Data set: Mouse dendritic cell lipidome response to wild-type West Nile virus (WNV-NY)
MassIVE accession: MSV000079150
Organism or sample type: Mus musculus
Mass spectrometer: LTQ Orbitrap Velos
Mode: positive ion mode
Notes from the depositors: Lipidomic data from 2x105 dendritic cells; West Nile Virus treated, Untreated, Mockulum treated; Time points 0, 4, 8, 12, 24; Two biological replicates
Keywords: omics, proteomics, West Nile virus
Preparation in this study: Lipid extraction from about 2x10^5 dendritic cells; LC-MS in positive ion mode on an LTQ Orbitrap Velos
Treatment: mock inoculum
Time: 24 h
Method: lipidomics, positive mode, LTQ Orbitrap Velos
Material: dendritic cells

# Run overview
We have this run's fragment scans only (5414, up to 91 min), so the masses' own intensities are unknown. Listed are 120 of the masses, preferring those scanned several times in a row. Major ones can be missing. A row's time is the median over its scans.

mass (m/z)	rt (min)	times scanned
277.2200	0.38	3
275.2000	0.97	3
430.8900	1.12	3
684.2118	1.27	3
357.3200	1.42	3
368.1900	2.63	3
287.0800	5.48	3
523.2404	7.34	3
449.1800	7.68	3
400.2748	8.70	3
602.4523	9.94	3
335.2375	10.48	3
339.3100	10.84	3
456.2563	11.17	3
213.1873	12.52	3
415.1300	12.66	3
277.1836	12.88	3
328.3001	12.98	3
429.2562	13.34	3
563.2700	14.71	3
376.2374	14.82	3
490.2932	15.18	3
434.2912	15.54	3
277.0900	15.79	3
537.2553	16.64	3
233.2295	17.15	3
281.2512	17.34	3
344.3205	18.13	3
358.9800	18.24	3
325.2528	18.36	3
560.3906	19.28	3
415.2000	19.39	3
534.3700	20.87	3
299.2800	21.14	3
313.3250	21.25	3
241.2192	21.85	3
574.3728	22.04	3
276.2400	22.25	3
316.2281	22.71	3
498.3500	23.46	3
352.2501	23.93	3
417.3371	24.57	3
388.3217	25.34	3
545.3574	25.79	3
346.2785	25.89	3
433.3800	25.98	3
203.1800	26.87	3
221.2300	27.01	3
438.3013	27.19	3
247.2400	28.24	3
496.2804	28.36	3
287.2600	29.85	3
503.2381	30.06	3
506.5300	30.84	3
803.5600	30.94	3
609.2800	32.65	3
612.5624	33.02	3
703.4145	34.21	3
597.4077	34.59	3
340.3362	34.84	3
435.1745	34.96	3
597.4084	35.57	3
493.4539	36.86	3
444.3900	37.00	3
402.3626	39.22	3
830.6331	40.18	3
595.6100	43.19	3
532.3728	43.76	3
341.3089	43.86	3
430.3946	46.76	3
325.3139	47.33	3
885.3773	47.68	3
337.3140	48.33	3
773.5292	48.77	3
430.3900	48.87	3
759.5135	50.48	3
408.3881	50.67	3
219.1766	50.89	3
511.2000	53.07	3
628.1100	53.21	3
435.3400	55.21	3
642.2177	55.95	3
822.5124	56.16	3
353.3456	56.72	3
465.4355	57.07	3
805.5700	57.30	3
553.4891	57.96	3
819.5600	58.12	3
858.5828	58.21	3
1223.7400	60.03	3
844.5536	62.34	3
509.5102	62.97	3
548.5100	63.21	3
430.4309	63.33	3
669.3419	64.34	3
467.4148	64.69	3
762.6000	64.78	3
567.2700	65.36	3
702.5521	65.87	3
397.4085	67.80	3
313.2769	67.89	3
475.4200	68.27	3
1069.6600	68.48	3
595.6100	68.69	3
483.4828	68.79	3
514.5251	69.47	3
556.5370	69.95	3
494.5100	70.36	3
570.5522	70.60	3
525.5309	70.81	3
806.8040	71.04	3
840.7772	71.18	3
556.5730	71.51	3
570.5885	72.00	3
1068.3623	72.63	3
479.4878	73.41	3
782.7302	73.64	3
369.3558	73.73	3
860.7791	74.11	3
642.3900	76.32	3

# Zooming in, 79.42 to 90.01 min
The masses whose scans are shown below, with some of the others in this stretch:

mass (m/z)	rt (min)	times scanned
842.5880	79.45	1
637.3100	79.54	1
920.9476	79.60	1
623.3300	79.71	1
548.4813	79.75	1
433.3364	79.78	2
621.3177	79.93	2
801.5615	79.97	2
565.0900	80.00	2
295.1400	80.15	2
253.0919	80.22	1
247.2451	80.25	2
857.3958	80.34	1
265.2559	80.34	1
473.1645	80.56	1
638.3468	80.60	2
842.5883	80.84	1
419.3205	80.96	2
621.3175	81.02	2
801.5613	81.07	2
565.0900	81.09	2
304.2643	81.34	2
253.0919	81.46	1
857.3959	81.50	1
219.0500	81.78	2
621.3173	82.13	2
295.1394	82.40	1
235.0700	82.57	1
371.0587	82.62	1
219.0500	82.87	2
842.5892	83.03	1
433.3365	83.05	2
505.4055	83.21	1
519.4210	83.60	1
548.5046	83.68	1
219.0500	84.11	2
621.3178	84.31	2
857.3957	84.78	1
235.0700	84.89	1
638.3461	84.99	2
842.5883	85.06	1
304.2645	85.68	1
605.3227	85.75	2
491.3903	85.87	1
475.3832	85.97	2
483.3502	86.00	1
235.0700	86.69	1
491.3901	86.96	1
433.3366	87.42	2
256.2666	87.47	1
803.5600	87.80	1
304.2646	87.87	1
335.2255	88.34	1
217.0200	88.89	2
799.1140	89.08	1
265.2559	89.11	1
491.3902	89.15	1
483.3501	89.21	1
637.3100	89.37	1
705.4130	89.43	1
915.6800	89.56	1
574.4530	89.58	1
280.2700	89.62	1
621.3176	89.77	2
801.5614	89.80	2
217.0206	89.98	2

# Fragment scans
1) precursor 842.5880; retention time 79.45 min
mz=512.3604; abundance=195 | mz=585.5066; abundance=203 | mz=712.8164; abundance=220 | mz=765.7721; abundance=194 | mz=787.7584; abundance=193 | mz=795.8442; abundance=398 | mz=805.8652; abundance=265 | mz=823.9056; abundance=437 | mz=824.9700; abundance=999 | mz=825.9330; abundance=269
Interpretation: Ion formula probably C50H76N5O6+. This ion alone may not settle the call.

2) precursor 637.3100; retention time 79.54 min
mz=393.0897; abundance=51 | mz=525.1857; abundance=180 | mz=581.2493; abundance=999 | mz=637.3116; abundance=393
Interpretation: Tentative formulas, best first: C33H49O10S+, score 0.59. Top candidate: [M+H]+ of C33H48O10S. Assuming C33H49O10S+: fragment formulas: 581.2493 C29H41O10S+, 525.1857 C25H33O10S+. Neutral losses: C4H8 to 581.2493.

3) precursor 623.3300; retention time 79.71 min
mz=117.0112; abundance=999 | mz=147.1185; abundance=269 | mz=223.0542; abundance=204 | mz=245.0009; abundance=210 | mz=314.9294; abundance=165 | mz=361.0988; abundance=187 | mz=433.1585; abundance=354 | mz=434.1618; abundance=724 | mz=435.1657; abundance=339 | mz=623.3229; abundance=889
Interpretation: By mass alone: 147.1185 C11H15+.

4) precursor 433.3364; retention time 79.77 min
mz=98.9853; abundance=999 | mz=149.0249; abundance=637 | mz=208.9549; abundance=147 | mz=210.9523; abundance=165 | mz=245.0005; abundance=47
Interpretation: Ion formula probably C27H45O4+. Much of the strong signal is not assigned to this ion.

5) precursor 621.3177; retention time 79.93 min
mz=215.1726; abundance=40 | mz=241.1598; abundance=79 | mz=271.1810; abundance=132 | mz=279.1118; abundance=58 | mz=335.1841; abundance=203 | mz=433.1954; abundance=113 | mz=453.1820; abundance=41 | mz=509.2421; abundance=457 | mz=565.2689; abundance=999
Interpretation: Composition C33H51O7P2+; not identified further. This scan alone may not settle the call.

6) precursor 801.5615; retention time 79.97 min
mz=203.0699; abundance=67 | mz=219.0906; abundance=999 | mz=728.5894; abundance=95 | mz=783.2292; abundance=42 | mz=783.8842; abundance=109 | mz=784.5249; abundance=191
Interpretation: Tentatively Irganox 3114, CC(C)(C)c1cc(Cn2c(=O)n(Cc3cc(C(C)(C)C)c(O)c(C(C)(C)C)c3)c(=O)n(Cc3cc(C(C)(C)C)c(O)c(C(C)(C)C)c3)c2=O)cc(C(C)(C)C)c1O (C48H69N3O6, [M+NH4]+). This scan alone may not settle the call.
Possible structures for C48H69N3O6 [M+NH4]+ (probability):
  Irganox 3114, CC(C)(C)c1cc(Cn2c(=O)n(Cc3cc(C(C)(C)C)c(O)c(C(C)(C)C)c3)c(=O)n(Cc3cc(C(C)(C)C)c(O)c(C(C)(C)C)c3)c2=O)cc(C(C)(C)C)c1O 0.58
  something else 0.42

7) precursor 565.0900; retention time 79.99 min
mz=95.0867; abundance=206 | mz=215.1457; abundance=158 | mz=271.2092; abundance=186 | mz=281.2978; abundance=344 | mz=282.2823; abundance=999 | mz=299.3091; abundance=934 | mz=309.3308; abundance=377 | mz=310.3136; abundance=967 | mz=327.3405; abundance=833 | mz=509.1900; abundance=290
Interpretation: By mass alone: 95.0867 C7H11+.

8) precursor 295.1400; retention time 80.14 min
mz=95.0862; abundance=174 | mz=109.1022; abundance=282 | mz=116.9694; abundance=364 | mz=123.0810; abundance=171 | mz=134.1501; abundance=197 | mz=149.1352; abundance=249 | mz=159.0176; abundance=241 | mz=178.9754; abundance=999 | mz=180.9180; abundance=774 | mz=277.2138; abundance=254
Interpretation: By mass alone: 95.0862 C7H11+.

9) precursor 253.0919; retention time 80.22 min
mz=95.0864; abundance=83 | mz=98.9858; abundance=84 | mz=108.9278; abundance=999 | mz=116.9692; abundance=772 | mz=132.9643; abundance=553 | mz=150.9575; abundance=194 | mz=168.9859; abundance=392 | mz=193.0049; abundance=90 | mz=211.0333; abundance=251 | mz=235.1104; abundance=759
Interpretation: By mass alone: 95.0864 C7H11+.

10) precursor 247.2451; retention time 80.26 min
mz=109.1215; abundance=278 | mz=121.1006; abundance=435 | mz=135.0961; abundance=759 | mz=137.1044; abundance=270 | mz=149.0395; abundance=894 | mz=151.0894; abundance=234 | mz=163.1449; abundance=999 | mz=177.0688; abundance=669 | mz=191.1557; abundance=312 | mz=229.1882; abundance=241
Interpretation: Composition C18H31+; not identified further. This scan alone may not settle the call. Much of the strong signal is not assigned to this ion.

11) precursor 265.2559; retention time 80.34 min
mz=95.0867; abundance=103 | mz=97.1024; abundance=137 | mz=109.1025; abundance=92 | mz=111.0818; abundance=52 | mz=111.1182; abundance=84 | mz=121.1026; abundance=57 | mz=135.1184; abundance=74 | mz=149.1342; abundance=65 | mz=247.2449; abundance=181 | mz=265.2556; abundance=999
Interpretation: Assigned product ions: 247.2449 C18H31+, 97.1024 C7H13+, 95.0867 C7H11+. Composition C18H33O+; not identified further.

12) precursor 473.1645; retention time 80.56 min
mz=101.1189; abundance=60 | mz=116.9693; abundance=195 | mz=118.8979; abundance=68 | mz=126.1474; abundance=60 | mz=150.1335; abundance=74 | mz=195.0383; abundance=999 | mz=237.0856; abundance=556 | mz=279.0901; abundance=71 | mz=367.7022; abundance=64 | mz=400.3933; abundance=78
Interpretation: Possibly a dimer of the ion at 237.0856. Tentative formulas, best first: C24H24F3N4OS+, score 0.22.

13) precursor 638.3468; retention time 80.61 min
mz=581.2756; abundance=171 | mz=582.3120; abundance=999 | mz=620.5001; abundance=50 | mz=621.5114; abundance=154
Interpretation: Formula C37H41F2N7O ([M+H]+), rings plus double bonds: 20. No structure assigned.

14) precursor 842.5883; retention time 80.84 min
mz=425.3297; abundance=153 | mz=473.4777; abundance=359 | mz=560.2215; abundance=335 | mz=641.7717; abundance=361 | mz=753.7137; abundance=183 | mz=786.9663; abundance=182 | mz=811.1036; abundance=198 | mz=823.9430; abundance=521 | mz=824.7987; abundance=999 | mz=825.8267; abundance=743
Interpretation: Ion formula probably C50H76N5O6+. This ion alone may not settle the call.

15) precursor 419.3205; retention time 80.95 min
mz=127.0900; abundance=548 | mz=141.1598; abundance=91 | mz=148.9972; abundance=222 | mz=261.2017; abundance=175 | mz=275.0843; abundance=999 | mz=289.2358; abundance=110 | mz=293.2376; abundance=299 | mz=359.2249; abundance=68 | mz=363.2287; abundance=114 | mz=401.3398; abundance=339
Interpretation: Ion formula probably C26H43O4+. This scan alone may not settle the call. Much of the strong signal is not assigned to this ion.

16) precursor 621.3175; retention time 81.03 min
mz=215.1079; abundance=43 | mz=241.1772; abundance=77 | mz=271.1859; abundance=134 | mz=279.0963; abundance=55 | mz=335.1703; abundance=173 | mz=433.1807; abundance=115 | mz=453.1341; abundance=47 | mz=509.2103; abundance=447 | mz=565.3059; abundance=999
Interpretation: Composition C33H51O7P2+; not identified further. This scan alone may not settle the call. Much of the strong signal is not assigned to this ion.

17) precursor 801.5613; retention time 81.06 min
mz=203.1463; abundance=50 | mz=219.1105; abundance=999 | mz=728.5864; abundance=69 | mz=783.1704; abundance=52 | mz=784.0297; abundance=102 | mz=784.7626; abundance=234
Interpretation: Tentatively Irganox 3114, CC(C)(C)c1cc(Cn2c(=O)n(Cc3cc(C(C)(C)C)c(O)c(C(C)(C)C)c3)c(=O)n(Cc3cc(C(C)(C)C)c(O)c(C(C)(C)C)c3)c2=O)cc(C(C)(C)C)c1O (C48H69N3O6, [M+NH4]+). This scan alone may not settle the call.
Possible structures for C48H69N3O6 [M+NH4]+ (probability):
  Irganox 3114, CC(C)(C)c1cc(Cn2c(=O)n(Cc3cc(C(C)(C)C)c(O)c(C(C)(C)C)c3)c(=O)n(Cc3cc(C(C)(C)C)c(O)c(C(C)(C)C)c3)c2=O)cc(C(C)(C)C)c1O 0.57
  something else 0.43

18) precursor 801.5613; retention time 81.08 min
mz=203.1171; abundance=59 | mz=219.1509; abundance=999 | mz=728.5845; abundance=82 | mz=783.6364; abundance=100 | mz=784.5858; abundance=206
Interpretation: Tentatively Irganox 3114, CC(C)(C)c1cc(Cn2c(=O)n(Cc3cc(C(C)(C)C)c(O)c(C(C)(C)C)c3)c(=O)n(Cc3cc(C(C)(C)C)c(O)c(C(C)(C)C)c3)c2=O)cc(C(C)(C)C)c1O (C48H69N3O6, [M+NH4]+). This scan alone may not settle the call.
Possible structures for C48H69N3O6 [M+NH4]+ (probability):
  Irganox 3114, CC(C)(C)c1cc(Cn2c(=O)n(Cc3cc(C(C)(C)C)c(O)c(C(C)(C)C)c3)c(=O)n(Cc3cc(C(C)(C)C)c(O)c(C(C)(C)C)c3)c2=O)cc(C(C)(C)C)c1O 0.56
  something else 0.44

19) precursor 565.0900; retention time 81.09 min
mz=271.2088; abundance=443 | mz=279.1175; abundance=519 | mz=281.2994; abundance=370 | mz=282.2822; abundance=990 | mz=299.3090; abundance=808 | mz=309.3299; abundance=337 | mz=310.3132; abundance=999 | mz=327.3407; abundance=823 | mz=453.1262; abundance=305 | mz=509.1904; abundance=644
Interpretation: No confident match or formula.

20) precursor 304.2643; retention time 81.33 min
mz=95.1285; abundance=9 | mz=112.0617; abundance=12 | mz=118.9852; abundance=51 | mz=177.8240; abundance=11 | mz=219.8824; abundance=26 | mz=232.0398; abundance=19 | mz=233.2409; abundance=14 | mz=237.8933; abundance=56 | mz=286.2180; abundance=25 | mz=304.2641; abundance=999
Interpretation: Composition C18H35NNaO+; not identified further. This ion alone may not settle the call.

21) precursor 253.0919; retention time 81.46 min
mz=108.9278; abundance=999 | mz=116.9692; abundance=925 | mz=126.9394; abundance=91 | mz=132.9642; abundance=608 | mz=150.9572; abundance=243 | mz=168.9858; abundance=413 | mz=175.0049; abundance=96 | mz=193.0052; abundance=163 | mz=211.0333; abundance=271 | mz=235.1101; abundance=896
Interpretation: No confident match or formula.

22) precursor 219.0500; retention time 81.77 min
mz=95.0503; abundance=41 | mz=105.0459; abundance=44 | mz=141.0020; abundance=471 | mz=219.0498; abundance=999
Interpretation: Likely Diphenylsulfone, O=S(=O)(c1ccccc1)c1ccccc1 or a close isomer (C12H10O2S, [M+H]+).
Possible structures for C12H10O2S [M+H]+ (probability):
  Diphenylsulfone, O=S(=O)(c1ccccc1)c1ccccc1 0.46
  something else 0.54

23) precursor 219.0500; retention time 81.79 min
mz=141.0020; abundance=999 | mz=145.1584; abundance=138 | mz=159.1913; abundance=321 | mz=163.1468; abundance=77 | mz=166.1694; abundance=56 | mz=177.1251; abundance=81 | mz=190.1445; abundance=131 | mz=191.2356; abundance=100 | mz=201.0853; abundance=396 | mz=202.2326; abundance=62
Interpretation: Ion formula probably C12H11O2S+. This scan alone may not settle the call. Much of the strong signal is not assigned to this ion.

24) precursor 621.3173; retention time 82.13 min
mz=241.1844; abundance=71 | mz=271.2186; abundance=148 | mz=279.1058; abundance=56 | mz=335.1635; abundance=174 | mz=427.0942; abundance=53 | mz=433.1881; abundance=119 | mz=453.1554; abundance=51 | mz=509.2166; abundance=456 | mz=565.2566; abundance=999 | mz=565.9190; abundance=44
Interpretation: Likely formula C33H50O7P2 ([M+H]+, ion C33H51O7P2+). This scan alone may not settle the call.
Possible structures for C33H50O7P2 [M+H]+ (probability):
  CC(C)(C)c1ccc(OP2OCC3(CO2)COP(=O)(Oc2ccc(C(C)(C)C)cc2C(C)(C)C)OC3)c(C(C)(C)C)c1 0.29
  CC(C)(C)c1ccc(OP2(=O)OCC3(CO2)COP(=O)(c2ccc(C(C)(C)C)cc2C(C)(C)C)OC3)c(C(C)(C)C)c1 (in silico) 0.03
  something else 0.68

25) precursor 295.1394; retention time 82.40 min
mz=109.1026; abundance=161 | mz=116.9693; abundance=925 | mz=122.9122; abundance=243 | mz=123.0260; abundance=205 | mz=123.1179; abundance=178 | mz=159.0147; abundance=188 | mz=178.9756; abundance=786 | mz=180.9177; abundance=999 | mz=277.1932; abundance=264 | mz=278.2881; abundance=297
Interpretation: By mass alone: 109.1026 C8H13+.

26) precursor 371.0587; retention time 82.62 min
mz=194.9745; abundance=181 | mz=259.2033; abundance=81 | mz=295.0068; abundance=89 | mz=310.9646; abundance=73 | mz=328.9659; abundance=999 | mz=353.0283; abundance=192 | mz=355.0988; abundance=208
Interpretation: Reads as metal adduct ion. This scan alone may not settle the call.

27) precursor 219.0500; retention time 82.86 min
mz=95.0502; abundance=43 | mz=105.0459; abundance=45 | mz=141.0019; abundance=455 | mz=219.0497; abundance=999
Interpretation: Peaks explained: 141.0019 C6H5O2S+, 95.0502 C6H7O+. Likely Diphenylsulfone, O=S(=O)(c1ccccc1)c1ccccc1 or a close isomer (C12H10O2S, [M+H]+).
Possible structures for C12H10O2S [M+H]+ (probability):
  Diphenylsulfone, O=S(=O)(c1ccccc1)c1ccccc1 0.46
  something else 0.54

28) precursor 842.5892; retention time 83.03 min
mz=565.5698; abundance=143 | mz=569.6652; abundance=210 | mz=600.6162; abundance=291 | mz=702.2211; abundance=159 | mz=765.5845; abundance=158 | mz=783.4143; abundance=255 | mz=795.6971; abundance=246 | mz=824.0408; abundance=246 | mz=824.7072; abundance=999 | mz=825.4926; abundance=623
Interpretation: Ion formula probably C50H76N5O6+. This ion alone may not settle the call. Much of the strong signal is not assigned to this ion.

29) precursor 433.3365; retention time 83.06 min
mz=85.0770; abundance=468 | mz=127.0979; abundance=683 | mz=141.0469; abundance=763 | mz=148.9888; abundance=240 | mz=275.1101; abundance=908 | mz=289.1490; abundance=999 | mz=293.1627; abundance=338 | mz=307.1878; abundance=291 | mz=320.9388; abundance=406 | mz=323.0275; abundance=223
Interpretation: By mass alone: 141.0469 C9H5N2+, 85.0770 C4H9N2+.

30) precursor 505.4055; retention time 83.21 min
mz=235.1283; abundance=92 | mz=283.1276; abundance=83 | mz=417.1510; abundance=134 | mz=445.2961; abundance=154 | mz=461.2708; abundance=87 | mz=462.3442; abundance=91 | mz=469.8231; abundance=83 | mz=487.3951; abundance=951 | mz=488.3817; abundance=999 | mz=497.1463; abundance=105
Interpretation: Tentative formulas, best first: C30H53N2O4+, score 0.79. Top candidate: [M+H]+ of C30H52N2O4. Assuming C30H53N2O4+: peaks explained: 488.3817 C30H50NO4+, 487.3951 C30H51N2O3+. Neutral losses: NH3 to 488.3817, H2O to 487.3951.

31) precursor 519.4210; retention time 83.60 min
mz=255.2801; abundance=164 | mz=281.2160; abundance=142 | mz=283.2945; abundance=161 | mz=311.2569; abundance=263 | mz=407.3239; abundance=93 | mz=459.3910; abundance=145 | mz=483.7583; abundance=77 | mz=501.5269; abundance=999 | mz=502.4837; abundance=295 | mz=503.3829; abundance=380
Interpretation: Unknown.

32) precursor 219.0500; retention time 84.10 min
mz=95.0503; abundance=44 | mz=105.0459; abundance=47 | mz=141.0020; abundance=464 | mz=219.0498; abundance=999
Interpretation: Fragment formulas: 141.0020 C6H5O2S+, 95.0503 C6H7O+. Likely Diphenylsulfone, O=S(=O)(c1ccccc1)c1ccccc1 or a close isomer (C12H10O2S, [M+H]+).
Possible structures for C12H10O2S [M+H]+ (probability):
  Diphenylsulfone, O=S(=O)(c1ccccc1)c1ccccc1 0.46
  something else 0.54

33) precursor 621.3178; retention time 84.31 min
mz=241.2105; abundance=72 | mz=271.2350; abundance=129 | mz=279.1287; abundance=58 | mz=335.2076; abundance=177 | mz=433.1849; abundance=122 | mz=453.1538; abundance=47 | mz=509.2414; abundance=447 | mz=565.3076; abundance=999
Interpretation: Composition C33H51O7P2+; not identified further. This scan alone may not settle the call. Much of the strong signal is not assigned to this ion.

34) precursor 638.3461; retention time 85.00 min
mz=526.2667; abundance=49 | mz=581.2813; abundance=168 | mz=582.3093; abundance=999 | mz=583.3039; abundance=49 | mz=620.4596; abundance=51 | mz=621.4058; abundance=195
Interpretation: Ion formula probably C33H54NO7P2+. This ion alone may not settle the call.

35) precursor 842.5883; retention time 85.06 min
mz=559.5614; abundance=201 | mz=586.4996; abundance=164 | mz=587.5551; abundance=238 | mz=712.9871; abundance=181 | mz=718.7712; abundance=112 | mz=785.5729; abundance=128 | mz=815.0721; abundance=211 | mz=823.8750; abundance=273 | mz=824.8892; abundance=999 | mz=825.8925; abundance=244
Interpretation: Ion formula probably C50H76N5O6+. This ion alone may not settle the call.

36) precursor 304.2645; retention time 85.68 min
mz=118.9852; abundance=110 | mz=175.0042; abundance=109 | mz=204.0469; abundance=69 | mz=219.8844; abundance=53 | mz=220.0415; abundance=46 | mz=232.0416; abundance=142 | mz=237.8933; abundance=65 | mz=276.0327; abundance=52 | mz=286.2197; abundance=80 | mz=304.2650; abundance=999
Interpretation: Composition C18H35NNaO+; not identified further. This ion alone may not settle the call.

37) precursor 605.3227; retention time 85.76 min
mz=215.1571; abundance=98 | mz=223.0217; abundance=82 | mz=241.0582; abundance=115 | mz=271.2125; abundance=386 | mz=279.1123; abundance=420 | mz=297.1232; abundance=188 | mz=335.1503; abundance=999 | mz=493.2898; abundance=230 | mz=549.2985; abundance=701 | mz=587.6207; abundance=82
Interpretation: Composition C33H51O6P2+; not identified further. This scan alone may not settle the call.

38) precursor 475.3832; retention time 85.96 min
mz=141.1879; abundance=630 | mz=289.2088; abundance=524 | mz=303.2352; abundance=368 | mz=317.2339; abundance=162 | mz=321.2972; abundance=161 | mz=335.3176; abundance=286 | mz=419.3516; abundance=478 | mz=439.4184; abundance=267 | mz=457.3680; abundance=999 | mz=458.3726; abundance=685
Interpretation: Ion formula probably C30H51O4+.

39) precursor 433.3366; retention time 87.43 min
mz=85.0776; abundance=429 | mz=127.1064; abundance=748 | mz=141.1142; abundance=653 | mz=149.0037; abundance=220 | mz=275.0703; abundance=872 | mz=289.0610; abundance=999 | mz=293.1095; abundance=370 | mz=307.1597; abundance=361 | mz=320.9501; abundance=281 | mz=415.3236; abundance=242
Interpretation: By mass alone: 85.0776 C4H9N2+.

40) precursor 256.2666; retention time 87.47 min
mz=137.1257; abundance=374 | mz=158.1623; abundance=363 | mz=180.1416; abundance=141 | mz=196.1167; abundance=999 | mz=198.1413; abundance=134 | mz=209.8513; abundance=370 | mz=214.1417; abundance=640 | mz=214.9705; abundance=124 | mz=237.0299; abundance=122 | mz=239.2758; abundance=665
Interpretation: Unassigned.

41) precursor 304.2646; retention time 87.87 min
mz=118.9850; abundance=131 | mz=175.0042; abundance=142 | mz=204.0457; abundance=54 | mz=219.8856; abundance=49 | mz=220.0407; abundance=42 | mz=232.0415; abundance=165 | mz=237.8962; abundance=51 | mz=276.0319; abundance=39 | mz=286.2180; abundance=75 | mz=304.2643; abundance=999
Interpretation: Composition C18H35NNaO+; not identified further. This ion alone may not settle the call.

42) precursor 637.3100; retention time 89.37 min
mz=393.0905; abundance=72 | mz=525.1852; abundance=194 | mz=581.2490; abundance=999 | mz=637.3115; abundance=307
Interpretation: Tentative formulas, best first: C33H49O10S+, score 0.59. Top candidate: [M+H]+ of C33H48O10S. Assuming C33H49O10S+: fragments: 581.2490 C29H41O10S+, 525.1852 C25H33O10S+, 393.0905 C15H21O10S+. Neutral losses: C4H8 to 581.2490.

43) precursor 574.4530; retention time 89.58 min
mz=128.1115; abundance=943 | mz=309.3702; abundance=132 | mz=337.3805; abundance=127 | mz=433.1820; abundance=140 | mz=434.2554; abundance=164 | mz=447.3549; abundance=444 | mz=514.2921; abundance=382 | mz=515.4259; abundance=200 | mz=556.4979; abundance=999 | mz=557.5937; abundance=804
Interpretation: Ion formula probably C35H60NO5+. This scan alone may not settle the call. Much of the strong signal is not assigned to this ion.

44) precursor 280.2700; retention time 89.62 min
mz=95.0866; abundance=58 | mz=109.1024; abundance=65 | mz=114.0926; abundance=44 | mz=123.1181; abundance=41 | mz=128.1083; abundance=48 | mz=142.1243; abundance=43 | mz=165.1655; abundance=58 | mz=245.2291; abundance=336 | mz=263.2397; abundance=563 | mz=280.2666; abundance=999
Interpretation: Unknown.

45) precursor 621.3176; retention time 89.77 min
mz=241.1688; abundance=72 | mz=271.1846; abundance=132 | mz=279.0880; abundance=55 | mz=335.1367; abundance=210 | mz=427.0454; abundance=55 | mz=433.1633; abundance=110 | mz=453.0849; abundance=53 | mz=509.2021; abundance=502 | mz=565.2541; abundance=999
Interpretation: Likely formula C33H50O7P2 ([M+H]+, ion C33H51O7P2+). Likely class: Benzene and substituted derivatives. This scan alone may not settle the call.
Possible structures for C33H50O7P2 [M+H]+ (probability):
  CC(C)(C)c1ccc(OP2OCC3(CO2)COP(=O)(Oc2ccc(C(C)(C)C)cc2C(C)(C)C)OC3)c(C(C)(C)C)c1 0.29
  CC(C)(C)c1ccc(OP2(=O)OCC3(CO2)COP(=O)(c2ccc(C(C)(C)C)cc2C(C)(C)C)OC3)c(C(C)(C)C)c1 (in silico) 0.03
  something else 0.68

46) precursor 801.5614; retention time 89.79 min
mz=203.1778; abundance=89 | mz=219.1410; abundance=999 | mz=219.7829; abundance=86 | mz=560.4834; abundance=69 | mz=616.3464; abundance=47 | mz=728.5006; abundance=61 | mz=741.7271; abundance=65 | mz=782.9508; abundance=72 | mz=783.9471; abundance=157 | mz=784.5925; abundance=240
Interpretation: Tentatively Irganox 3114, CC(C)(C)c1cc(Cn2c(=O)n(Cc3cc(C(C)(C)C)c(O)c(C(C)(C)C)c3)c(=O)n(Cc3cc(C(C)(C)C)c(O)c(C(C)(C)C)c3)c2=O)cc(C(C)(C)C)c1O (C48H69N3O6, [M+NH4]+). This scan alone may not settle the call.
Possible structures for C48H69N3O6 [M+NH4]+ (probability):
  Irganox 3114, CC(C)(C)c1cc(Cn2c(=O)n(Cc3cc(C(C)(C)C)c(O)c(C(C)(C)C)c3)c(=O)n(Cc3cc(C(C)(C)C)c(O)c(C(C)(C)C)c3)c2=O)cc(C(C)(C)C)c1O 0.68
  something else 0.32

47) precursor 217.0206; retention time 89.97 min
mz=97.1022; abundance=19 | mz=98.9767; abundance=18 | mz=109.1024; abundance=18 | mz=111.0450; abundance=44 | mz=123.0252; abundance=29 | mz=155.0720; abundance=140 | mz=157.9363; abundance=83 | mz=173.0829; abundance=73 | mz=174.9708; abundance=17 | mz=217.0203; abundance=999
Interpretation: Unknown.

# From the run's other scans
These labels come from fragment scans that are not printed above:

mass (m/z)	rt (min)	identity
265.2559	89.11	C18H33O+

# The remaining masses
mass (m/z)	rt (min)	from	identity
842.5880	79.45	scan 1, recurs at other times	tentatively C50H76N5O6+ (perhaps background, or a peak's tail)
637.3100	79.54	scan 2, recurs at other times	unknown (perhaps background, or a peak's tail)
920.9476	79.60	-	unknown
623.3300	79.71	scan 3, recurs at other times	unknown (perhaps background, or a peak's tail)
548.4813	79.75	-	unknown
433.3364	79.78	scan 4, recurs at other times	tentatively C27H45O4+ (the spectrum may be mixed) (perhaps background, or a peak's tail)
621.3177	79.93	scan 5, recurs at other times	probably C33H51O7P2+ (perhaps background, or a peak's tail)
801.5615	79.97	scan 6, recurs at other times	tentatively Irganox 3114, C48H69N3O6 [M+NH4]+, usually a lab contaminant (perhaps background, or a peak's tail)
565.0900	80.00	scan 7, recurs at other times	unknown (perhaps background, or a peak's tail)
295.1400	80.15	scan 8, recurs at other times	unknown (perhaps background, or a peak's tail)
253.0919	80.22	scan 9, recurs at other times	unknown (perhaps background, or a peak's tail)
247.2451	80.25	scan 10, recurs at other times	probably C18H31+ (the spectrum may be mixed) (perhaps background, or a peak's tail)
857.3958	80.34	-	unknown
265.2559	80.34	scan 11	C18H33O+
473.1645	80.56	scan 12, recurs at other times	unknown (perhaps background, or a peak's tail)
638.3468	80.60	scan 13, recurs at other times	probably C37H41F2N7O [M+H]+ (perhaps background, or a peak's tail)
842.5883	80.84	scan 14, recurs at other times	tentatively C50H76N5O6+ (perhaps background, or a peak's tail)
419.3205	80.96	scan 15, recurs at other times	tentatively C26H43O4+ (the spectrum may be mixed) (perhaps background, or a peak's tail)
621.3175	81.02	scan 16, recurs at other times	probably C33H51O7P2+ (the spectrum may be mixed) (perhaps background, or a peak's tail)
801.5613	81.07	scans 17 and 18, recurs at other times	tentatively Irganox 3114, C48H69N3O6 [M+NH4]+, usually a lab contaminant (perhaps background, or a peak's tail)
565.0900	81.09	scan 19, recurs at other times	unknown (perhaps background, or a peak's tail)
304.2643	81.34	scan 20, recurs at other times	probably C18H35NNaO+ (perhaps background, or a peak's tail)
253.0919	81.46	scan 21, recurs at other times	unknown (perhaps background, or a peak's tail)
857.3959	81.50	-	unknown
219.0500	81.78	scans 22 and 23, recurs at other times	likely Diphenylsulfone or an isomer, C12H10O2S [M+H]+, usually a lab contaminant (perhaps background, or a peak's tail)
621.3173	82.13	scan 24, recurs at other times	probably C33H50O7P2 [M+H]+ (perhaps background, or a peak's tail)
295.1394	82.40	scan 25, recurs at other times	unknown (perhaps background, or a peak's tail)
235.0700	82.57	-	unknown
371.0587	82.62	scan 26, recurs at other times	probably a metal adduct ion (perhaps background, or a peak's tail)
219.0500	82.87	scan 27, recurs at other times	likely Diphenylsulfone or an isomer, C12H10O2S [M+H]+, usually a lab contaminant (perhaps background, or a peak's tail)
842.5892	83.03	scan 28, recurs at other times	tentatively C50H76N5O6+ (the spectrum may be mixed) (perhaps background, or a peak's tail)
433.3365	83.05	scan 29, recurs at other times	unknown (perhaps background, or a peak's tail)
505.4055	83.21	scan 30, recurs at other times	unknown (perhaps background, or a peak's tail)
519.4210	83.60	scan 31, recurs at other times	unknown (perhaps background, or a peak's tail)
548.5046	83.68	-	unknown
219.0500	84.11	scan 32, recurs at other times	likely Diphenylsulfone or an isomer, C12H10O2S [M+H]+, usually a lab contaminant (perhaps background, or a peak's tail)
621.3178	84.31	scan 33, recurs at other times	probably C33H51O7P2+ (the spectrum may be mixed) (perhaps background, or a peak's tail)
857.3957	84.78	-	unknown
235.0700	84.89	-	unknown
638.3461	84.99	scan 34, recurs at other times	tentatively C33H54NO7P2+ (perhaps background, or a peak's tail)
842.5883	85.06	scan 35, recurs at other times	tentatively C50H76N5O6+ (perhaps background, or a peak's tail)
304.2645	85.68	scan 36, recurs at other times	probably C18H35NNaO+ (perhaps background, or a peak's tail)
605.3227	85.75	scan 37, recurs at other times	probably C33H51O6P2+ (perhaps background, or a peak's tail)
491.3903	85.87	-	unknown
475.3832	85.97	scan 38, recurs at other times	tentatively C30H51O4+ (perhaps background, or a peak's tail)
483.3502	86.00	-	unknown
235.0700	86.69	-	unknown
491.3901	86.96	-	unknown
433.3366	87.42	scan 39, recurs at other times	unknown (perhaps background, or a peak's tail)
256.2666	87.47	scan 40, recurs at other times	unknown (perhaps background, or a peak's tail)
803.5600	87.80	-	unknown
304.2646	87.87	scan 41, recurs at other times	probably C18H35NNaO+ (perhaps background, or a peak's tail)
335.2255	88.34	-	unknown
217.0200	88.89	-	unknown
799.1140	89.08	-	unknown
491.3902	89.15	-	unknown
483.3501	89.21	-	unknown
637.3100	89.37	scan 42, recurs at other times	unknown (perhaps background, or a peak's tail)
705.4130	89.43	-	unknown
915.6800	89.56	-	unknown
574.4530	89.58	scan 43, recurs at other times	tentatively C35H60NO5+ (the spectrum may be mixed) (perhaps background, or a peak's tail)
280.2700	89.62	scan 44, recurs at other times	unknown (perhaps background, or a peak's tail)
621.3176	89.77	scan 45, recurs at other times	probably C33H50O7P2 [M+H]+ (perhaps background, or a peak's tail)
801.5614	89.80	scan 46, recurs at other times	tentatively Irganox 3114, C48H69N3O6 [M+NH4]+, usually a lab contaminant (perhaps background, or a peak's tail)
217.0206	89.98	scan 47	unknown